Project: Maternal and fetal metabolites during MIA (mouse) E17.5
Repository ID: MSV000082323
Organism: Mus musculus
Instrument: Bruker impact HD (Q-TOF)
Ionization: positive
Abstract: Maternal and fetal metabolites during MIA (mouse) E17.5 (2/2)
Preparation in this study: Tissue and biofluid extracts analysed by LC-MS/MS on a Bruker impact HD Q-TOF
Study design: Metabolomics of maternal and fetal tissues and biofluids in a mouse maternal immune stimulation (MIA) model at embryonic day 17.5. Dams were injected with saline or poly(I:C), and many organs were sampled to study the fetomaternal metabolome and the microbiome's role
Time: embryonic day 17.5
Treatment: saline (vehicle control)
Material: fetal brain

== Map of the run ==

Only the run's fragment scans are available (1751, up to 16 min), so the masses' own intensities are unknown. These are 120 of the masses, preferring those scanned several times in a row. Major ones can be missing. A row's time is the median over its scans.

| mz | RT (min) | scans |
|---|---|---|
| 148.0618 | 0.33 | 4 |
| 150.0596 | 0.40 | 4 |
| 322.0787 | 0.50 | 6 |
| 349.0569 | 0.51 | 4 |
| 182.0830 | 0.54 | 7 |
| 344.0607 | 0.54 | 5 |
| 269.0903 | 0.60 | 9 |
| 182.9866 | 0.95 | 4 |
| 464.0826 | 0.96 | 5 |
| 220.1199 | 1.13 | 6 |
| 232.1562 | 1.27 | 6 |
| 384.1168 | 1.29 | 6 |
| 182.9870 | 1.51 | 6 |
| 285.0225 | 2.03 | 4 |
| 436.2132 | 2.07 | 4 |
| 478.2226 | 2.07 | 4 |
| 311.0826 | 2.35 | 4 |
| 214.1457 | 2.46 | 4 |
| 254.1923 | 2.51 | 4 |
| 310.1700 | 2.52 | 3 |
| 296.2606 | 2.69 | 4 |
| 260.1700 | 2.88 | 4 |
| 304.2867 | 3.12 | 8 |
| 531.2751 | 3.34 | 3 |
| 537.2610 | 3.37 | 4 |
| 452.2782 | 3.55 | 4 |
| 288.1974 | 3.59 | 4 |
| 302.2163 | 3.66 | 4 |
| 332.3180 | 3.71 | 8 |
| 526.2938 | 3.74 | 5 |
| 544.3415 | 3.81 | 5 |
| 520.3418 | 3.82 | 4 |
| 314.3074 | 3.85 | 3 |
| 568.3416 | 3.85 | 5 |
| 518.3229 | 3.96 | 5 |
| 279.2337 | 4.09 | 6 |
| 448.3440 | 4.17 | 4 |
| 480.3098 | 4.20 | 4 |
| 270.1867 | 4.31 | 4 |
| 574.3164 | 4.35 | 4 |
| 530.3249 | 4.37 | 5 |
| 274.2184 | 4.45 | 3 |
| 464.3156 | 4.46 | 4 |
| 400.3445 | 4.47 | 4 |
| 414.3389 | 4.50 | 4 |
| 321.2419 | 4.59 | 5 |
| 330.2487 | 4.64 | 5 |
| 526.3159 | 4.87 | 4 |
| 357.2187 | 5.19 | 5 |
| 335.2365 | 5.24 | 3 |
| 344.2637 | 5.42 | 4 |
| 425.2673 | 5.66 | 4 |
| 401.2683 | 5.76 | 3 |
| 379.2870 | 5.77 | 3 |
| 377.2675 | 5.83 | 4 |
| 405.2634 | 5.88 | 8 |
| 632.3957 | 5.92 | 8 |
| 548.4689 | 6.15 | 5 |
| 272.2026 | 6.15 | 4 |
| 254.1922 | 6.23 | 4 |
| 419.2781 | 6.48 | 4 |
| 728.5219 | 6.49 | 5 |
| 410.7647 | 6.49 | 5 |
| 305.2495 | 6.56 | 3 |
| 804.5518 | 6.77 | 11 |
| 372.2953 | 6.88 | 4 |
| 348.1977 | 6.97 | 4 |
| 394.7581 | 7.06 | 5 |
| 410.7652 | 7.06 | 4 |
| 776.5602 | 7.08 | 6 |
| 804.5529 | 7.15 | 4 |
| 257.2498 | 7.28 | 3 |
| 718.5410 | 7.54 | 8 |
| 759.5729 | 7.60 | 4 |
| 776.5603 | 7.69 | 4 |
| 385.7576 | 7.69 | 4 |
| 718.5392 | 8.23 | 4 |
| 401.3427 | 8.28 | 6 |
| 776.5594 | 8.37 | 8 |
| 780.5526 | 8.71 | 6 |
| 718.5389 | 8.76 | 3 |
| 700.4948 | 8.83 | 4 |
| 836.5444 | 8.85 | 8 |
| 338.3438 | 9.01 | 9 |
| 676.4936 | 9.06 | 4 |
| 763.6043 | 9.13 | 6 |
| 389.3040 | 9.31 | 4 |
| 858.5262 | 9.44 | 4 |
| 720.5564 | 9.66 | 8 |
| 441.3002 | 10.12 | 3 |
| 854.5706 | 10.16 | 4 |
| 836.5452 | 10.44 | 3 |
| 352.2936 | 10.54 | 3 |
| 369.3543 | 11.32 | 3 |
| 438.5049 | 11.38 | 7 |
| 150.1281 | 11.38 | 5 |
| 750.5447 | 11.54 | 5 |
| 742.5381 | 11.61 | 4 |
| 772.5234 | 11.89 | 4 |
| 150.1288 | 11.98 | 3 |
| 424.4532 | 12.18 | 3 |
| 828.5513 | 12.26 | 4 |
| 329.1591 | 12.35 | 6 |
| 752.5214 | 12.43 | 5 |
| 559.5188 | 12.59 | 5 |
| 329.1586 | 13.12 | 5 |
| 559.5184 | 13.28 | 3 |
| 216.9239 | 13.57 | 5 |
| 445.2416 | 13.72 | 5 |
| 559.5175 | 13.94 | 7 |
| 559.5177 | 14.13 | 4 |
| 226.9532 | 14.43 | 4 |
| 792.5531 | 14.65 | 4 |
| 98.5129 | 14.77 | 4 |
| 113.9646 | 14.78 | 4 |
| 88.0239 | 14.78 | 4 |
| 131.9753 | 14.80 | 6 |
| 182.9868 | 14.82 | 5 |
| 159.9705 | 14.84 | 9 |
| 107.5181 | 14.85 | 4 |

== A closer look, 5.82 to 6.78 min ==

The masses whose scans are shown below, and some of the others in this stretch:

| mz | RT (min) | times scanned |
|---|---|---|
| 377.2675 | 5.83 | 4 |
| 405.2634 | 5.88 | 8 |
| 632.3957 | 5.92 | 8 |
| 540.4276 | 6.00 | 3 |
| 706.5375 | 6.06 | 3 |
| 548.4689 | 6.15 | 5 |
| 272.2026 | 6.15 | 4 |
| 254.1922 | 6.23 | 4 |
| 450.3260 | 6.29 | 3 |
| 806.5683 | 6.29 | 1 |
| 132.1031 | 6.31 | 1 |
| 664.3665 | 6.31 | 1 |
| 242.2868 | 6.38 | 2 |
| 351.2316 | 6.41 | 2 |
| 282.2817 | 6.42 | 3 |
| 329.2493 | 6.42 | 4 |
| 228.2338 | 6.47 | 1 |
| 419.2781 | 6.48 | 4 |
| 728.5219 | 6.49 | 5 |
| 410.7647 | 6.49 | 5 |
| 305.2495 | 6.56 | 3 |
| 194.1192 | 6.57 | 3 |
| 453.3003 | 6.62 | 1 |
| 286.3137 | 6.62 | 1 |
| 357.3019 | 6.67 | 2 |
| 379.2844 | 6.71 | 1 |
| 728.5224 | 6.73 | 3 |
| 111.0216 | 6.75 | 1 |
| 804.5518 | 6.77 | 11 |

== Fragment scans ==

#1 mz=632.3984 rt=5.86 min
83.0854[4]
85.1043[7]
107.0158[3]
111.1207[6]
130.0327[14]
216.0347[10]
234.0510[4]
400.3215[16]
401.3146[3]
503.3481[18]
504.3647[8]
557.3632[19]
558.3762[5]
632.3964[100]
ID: C31H58N3O8S+; most likely C31H57N3O8S as [M+H]+. No structure assigned. Confidence 0.86. Likely class: Carboxylic acids and derivatives. A better scan would help confirm this.
Annotated peaks: 632.3964 C31H58N3O8S+ precursor | 558.3762 C28H52N3O8+ (C3H6S lost) | 557.3632 C29H53N2O6S+ (C2H5NO2 lost) | 504.3647 C29H50N3O2S+ | 216.0347 C8H10NO4S+ | 130.0327 C5H8NOS+ | 83.0854 C6H11+
Candidates for C31H57N3O8S [M+H]+, with the chance of each: CCCCCCCCCCCCCCCCCCOC(=O)CCSCC(NC(=O)CCC(N)C(=O)O)C(=O)NCC(=O)O (in silico), p=0.18 | other, p=0.82

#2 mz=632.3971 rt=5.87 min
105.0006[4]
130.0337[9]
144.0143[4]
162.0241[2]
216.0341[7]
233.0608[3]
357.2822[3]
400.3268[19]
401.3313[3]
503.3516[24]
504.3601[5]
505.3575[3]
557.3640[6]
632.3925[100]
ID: Not annotated.

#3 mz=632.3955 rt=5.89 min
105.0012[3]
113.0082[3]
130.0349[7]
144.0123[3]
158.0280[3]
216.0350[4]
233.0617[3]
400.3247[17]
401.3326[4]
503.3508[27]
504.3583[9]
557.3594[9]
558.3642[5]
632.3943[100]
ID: C31H58N3O8S+; most likely C31H57N3O8S as [M+H]+. No structure assigned. Confidence 0.91. Likely class: Carboxylic acids and derivatives.
Annotated peaks: 632.3943 C31H58N3O8S+ precursor | 558.3642 C28H52N3O6S+ (C3H6O2 lost) | 504.3583 C26H50NO8+ | 503.3508 C29H47N2O5+ | 401.3326 C26H43NO2+• | 400.3247 C26H42NO2+ | 216.0350 C8H10NO4S+ | 158.0280 C6H8NO2S+ | 144.0123 C5H6NO2S+ | 105.0012 C3H5O2S+
Candidates for C31H57N3O8S [M+H]+, with the chance of each: CCCCCCCCCCCCCCCCCCOC(=O)CCSCC(NC(=O)CCC(N)C(=O)O)C(=O)NCC(=O)O (in silico), p=0.22 | other, p=0.78

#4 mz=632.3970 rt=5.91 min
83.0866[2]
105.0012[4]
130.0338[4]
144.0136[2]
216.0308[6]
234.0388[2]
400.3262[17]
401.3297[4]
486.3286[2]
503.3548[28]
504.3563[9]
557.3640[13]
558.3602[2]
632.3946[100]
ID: C31H58N3O8S+; most likely C31H57N3O8S as [M+H]+. No structure assigned. Confidence 0.90.
Annotated peaks: 632.3946 C31H58N3O8S+ precursor | 558.3602 C28H52N3O6S+ (C3H6O2 lost) | 557.3640 C29H53N2O6S+ (C2H5NO2 lost) | 503.3548 C26H51N2O5S+ | 486.3286 C26H48NO5S+ | 130.0338 C5H8NOS+ | 105.0012 C3H5O2S+ | 83.0866 C6H11+
Candidates for C31H57N3O8S [M+H]+, with the chance of each: CCCCCCCCCCCCCCCCCCOC(=O)CCSCC(NC(=O)CCC(N)C(=O)O)C(=O)NCC(=O)O (in silico), p=0.22 | other, p=0.78

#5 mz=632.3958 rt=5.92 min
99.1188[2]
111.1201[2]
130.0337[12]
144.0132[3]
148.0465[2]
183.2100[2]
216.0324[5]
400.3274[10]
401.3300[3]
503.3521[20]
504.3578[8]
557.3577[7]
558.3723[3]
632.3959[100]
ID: C31H58N3O8S+; most likely C31H57N3O8S as [M+H]+. No structure assigned. Confidence 0.89.
Annotated peaks: 632.3959 C31H58N3O8S+ precursor | 558.3723 C29H54N2O6S+• | 557.3577 C30H53O7S+ (CH5N3O lost) | 400.3274 C23H46NO2S+ | 144.0132 C5H6NO2S+ | 130.0337 C5H8NOS+
Candidates for C31H57N3O8S [M+H]+, with the chance of each: CCCCCCCCCCCCCCCCCCOC(=O)CCSCC(NC(=O)CCC(N)C(=O)O)C(=O)NCC(=O)O (in silico), p=0.22 | other, p=0.78

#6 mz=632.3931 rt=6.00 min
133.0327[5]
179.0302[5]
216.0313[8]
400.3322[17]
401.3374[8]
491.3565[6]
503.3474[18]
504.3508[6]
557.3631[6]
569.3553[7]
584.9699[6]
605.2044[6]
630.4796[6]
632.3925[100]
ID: Losses from the precursor: C2H5NO2 to 557.3631.

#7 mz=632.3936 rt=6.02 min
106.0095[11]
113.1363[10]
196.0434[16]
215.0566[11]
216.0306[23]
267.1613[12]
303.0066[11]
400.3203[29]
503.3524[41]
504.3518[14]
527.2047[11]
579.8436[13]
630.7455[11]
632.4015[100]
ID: C31H58N3O8S+; most likely C31H57N3O8S as [M+H]+. No structure assigned. A better scan would help confirm this. Confidence 0.73.
Annotated peaks: 632.4015 C31H58N3O8S+ precursor | 400.3203 C21H42N3O4+ | 267.1613 C15H23O4+ | 215.0566 C9H11O6+ | 196.0434 C9H10NO2S+
Candidates for C31H57N3O8S [M+H]+, with the chance of each: CCCCCCCCCCCCCCCCCCOC(=O)CCSCC(NC(=O)CCC(N)C(=O)O)C(=O)NCC(=O)O (in silico), p=0.16 | other, p=0.84

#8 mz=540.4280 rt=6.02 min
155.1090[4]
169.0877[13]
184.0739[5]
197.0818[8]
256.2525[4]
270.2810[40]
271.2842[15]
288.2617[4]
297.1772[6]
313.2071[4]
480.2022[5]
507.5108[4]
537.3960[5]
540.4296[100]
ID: Tentative composition C31H58NO6+. Confidence 0.58.
Annotated peaks: 540.4296 C31H58NO6+ precursor | 270.2810 C17H36NO+ | 197.0818 C10H13O4+ | 169.0877 C9H13O3+

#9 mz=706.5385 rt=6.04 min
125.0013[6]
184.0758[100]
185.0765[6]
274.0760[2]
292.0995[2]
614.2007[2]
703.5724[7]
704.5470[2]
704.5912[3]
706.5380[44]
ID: Lipid: PC 30:0 (C38H76NO8P, [M+H]+).
Annotated peaks: 706.5380 C38H77NO8P+ precursor | 184.0758 C5H15NO4P+ | 125.0013 C2H6O4P+

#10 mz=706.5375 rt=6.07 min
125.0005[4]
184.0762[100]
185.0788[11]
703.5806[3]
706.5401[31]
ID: phosphatidylcholine; PC 30:0; C38H76NO8P; [M+H]+.
Annotated peaks: 706.5401 C38H77NO8P+ precursor | 184.0762 C12H10NO+ | 125.0005 C2H6O4P+

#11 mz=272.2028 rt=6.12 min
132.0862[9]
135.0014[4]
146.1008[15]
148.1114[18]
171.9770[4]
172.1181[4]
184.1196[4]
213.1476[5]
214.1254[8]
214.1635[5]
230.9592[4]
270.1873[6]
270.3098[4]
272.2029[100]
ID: Tentative composition C18H26NO+. A better scan would help confirm this.

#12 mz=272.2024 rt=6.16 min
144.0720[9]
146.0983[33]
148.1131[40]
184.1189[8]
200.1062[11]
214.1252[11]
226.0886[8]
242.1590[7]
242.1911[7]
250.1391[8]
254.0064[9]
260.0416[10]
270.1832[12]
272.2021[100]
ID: Tentative composition C18H26NO+.

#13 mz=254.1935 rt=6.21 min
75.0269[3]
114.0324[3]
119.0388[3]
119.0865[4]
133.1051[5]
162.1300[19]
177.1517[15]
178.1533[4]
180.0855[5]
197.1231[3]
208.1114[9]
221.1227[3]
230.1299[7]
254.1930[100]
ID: Unknown.

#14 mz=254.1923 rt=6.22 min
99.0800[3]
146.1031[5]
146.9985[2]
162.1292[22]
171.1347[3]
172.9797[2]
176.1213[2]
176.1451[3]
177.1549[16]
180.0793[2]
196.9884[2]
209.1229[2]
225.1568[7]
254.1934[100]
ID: Tentative composition C18H24N+. This ion alone may not settle the call.

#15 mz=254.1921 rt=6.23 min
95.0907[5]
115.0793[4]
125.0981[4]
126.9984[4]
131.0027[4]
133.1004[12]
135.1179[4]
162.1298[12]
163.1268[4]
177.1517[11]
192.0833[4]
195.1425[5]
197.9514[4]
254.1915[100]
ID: Low-mass fragments fit 162.1298 C11H16N+, 135.1179 C10H15+.

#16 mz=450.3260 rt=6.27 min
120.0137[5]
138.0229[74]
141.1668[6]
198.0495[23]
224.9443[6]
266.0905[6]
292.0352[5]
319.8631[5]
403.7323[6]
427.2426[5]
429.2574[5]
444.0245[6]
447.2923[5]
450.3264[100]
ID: Tentative composition C23H48NO5S+. Confidence 0.53.
Annotated peaks: 450.3264 C23H48NO5S+ precursor | 138.0229 C3H8NO3S+

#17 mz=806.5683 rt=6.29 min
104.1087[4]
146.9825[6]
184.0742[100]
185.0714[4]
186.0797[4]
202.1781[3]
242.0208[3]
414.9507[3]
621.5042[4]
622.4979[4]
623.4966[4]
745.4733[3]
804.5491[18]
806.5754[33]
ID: C46H81NO8P+; most likely C46H80NO8P as [M+H]+. No structure assigned. Confidence 0.74. Likely class: Glycerophospholipids.
Annotated peaks: 806.5754 C46H81NO8P+ precursor | 184.0742 C5H15NO4P+ | 104.1087 C5H14NO+

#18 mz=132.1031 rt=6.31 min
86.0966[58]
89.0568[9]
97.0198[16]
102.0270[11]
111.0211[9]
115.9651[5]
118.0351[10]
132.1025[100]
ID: Tentative composition C6H14NO2+. Confidence 0.62.
Annotated peaks: 132.1025 C6H14NO2+ precursor | 86.0966 C5H12N+ (CH2O2 lost)
Candidates for C6H13NO2 [M+H]+, with the chance of each: Isoleucine, CCC(C)C(N)C(=O)O, p=0.13 | other, p=0.87

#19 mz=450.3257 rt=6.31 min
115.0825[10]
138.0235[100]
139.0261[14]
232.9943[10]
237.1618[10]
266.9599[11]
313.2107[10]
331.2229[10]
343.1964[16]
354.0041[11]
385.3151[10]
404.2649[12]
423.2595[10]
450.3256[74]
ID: Not annotated.

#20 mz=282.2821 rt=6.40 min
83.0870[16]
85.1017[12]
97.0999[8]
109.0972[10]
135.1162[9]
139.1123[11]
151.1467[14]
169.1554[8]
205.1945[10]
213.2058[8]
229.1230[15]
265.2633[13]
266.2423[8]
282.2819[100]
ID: Tentative composition C18H36NO+. A better scan would help confirm this.

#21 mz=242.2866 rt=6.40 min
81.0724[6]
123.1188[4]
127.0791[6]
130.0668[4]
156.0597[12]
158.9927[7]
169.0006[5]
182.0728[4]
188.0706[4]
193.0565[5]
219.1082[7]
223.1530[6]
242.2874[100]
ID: Tentative composition C16H36N+. A better scan would help confirm this.

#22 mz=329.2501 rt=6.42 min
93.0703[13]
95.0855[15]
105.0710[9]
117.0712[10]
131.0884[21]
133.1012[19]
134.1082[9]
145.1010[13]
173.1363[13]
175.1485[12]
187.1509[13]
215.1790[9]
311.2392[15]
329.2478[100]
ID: Tentative composition C22H33O2+.

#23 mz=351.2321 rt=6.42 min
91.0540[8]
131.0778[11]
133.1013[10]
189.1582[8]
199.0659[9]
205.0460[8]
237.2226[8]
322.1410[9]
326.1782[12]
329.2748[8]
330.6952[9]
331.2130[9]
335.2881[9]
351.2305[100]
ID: Tentative composition C22H32NaO2+. This ion alone may not settle the call.

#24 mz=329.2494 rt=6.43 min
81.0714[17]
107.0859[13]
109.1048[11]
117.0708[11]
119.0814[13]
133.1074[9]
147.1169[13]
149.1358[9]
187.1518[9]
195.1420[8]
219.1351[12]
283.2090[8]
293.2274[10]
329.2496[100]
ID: Composition C22H33O2+; not identified further.

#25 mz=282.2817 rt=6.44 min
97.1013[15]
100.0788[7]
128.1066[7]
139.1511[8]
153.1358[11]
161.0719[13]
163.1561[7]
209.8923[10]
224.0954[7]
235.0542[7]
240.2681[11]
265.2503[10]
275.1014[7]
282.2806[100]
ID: Composition C18H36NO+; not identified further. A better scan would help confirm this.

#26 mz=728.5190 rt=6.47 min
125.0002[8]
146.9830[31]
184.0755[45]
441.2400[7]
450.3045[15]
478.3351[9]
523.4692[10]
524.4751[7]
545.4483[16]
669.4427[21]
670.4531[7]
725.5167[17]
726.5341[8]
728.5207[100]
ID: Tentative composition C38H76NNaO8P+. Confidence 0.81. Likely class: Glycerophospholipids. A better scan would help confirm this.
Annotated peaks: 728.5207 C38H76NNaO8P+ precursor | 478.3351 C24H49NO6P+ | 441.2400 C21H39NaO6P+ | 146.9830 C2H5NaO4P+

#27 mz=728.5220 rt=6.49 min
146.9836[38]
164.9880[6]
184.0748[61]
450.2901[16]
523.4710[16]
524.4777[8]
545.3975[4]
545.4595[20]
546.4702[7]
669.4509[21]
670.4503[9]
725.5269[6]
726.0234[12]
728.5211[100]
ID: Tentative composition C38H76NNaO8P+. Confidence 0.70. Likely class: Glycerophospholipids.
Annotated peaks: 728.5211 C38H76NNaO8P+ precursor | 670.4503 C34H66NNaO8P+ (C4H10 lost) | 669.4509 C35H67NaO8P+ (C3H9N lost) | 146.9836 C2H5NaO4P+

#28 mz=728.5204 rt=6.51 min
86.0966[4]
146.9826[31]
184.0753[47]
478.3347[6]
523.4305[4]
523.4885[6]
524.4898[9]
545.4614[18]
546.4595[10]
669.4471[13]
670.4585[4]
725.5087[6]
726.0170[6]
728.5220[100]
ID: Tentative composition C38H76NNaO8P+. Confidence 0.56.
Annotated peaks: 728.5220 C38H76NNaO8P+ precursor | 478.3347 C24H49NO6P+ | 146.9826 C2H5NaO4P+ | 86.0966 C5H12N+

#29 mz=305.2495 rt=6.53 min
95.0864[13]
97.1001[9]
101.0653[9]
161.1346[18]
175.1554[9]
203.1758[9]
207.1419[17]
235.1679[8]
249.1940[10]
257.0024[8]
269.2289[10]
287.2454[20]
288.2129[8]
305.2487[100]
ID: Composition C20H33O2+; not identified further.

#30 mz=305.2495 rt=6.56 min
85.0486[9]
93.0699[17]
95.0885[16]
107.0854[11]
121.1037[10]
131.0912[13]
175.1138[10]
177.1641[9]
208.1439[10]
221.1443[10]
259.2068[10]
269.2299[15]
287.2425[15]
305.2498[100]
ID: Composition C20H33O2+; not identified further.

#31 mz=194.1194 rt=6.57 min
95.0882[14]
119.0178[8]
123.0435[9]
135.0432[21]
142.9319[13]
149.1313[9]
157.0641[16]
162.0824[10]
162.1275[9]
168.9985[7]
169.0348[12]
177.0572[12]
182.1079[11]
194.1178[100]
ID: Tentative composition C11H16NO2+. A better scan would help confirm this.

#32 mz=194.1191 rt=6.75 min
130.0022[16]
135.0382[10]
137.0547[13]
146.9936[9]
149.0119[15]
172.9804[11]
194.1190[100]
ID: Tentative composition C11H16NO2+. A better scan would help confirm this.

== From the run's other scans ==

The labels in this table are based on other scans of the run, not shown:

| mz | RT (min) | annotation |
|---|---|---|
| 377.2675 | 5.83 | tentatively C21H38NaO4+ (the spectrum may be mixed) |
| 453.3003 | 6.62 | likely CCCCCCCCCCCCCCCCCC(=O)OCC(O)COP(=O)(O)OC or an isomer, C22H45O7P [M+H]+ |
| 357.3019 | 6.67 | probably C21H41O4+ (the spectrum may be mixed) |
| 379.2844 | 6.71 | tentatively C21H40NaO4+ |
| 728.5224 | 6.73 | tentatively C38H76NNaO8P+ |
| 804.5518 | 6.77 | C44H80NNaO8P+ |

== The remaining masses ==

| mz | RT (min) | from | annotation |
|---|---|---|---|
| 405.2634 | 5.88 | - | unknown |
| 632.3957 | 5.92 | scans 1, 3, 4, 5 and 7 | probably C31H57N3O8S [M+H]+ |
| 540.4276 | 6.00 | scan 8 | tentatively C31H58NO6+ |
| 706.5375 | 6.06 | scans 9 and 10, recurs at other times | PC 30:0, C38H76NO8P [M+H]+ (perhaps background, or a peak's tail) |
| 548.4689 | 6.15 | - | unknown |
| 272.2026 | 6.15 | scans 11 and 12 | tentatively C18H26NO+ |
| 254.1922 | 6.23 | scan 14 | tentatively C18H24N+ |
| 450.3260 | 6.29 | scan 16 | tentatively C23H48NO5S+ |
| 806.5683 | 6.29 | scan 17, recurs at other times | probably C46H80NO8P [M+H]+ (perhaps background, or a peak's tail) |
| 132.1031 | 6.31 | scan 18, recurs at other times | tentatively C6H14NO2+ (perhaps background, or a peak's tail) |
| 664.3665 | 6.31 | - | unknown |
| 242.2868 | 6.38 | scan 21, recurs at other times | tentatively C16H36N+ (perhaps background, or a peak's tail) |
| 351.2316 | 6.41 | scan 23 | tentatively C22H32NaO2+ |
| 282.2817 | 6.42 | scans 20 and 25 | tentatively C18H36NO+ |
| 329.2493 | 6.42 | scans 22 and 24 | tentatively C22H33O2+ |
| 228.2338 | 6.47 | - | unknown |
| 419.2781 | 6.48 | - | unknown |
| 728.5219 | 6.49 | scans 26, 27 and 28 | tentatively C38H76NNaO8P+ |
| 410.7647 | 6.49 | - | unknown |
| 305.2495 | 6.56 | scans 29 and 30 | probably C20H33O2+ |
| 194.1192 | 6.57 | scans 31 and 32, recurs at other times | tentatively C11H16NO2+ (perhaps background, or a peak's tail) |
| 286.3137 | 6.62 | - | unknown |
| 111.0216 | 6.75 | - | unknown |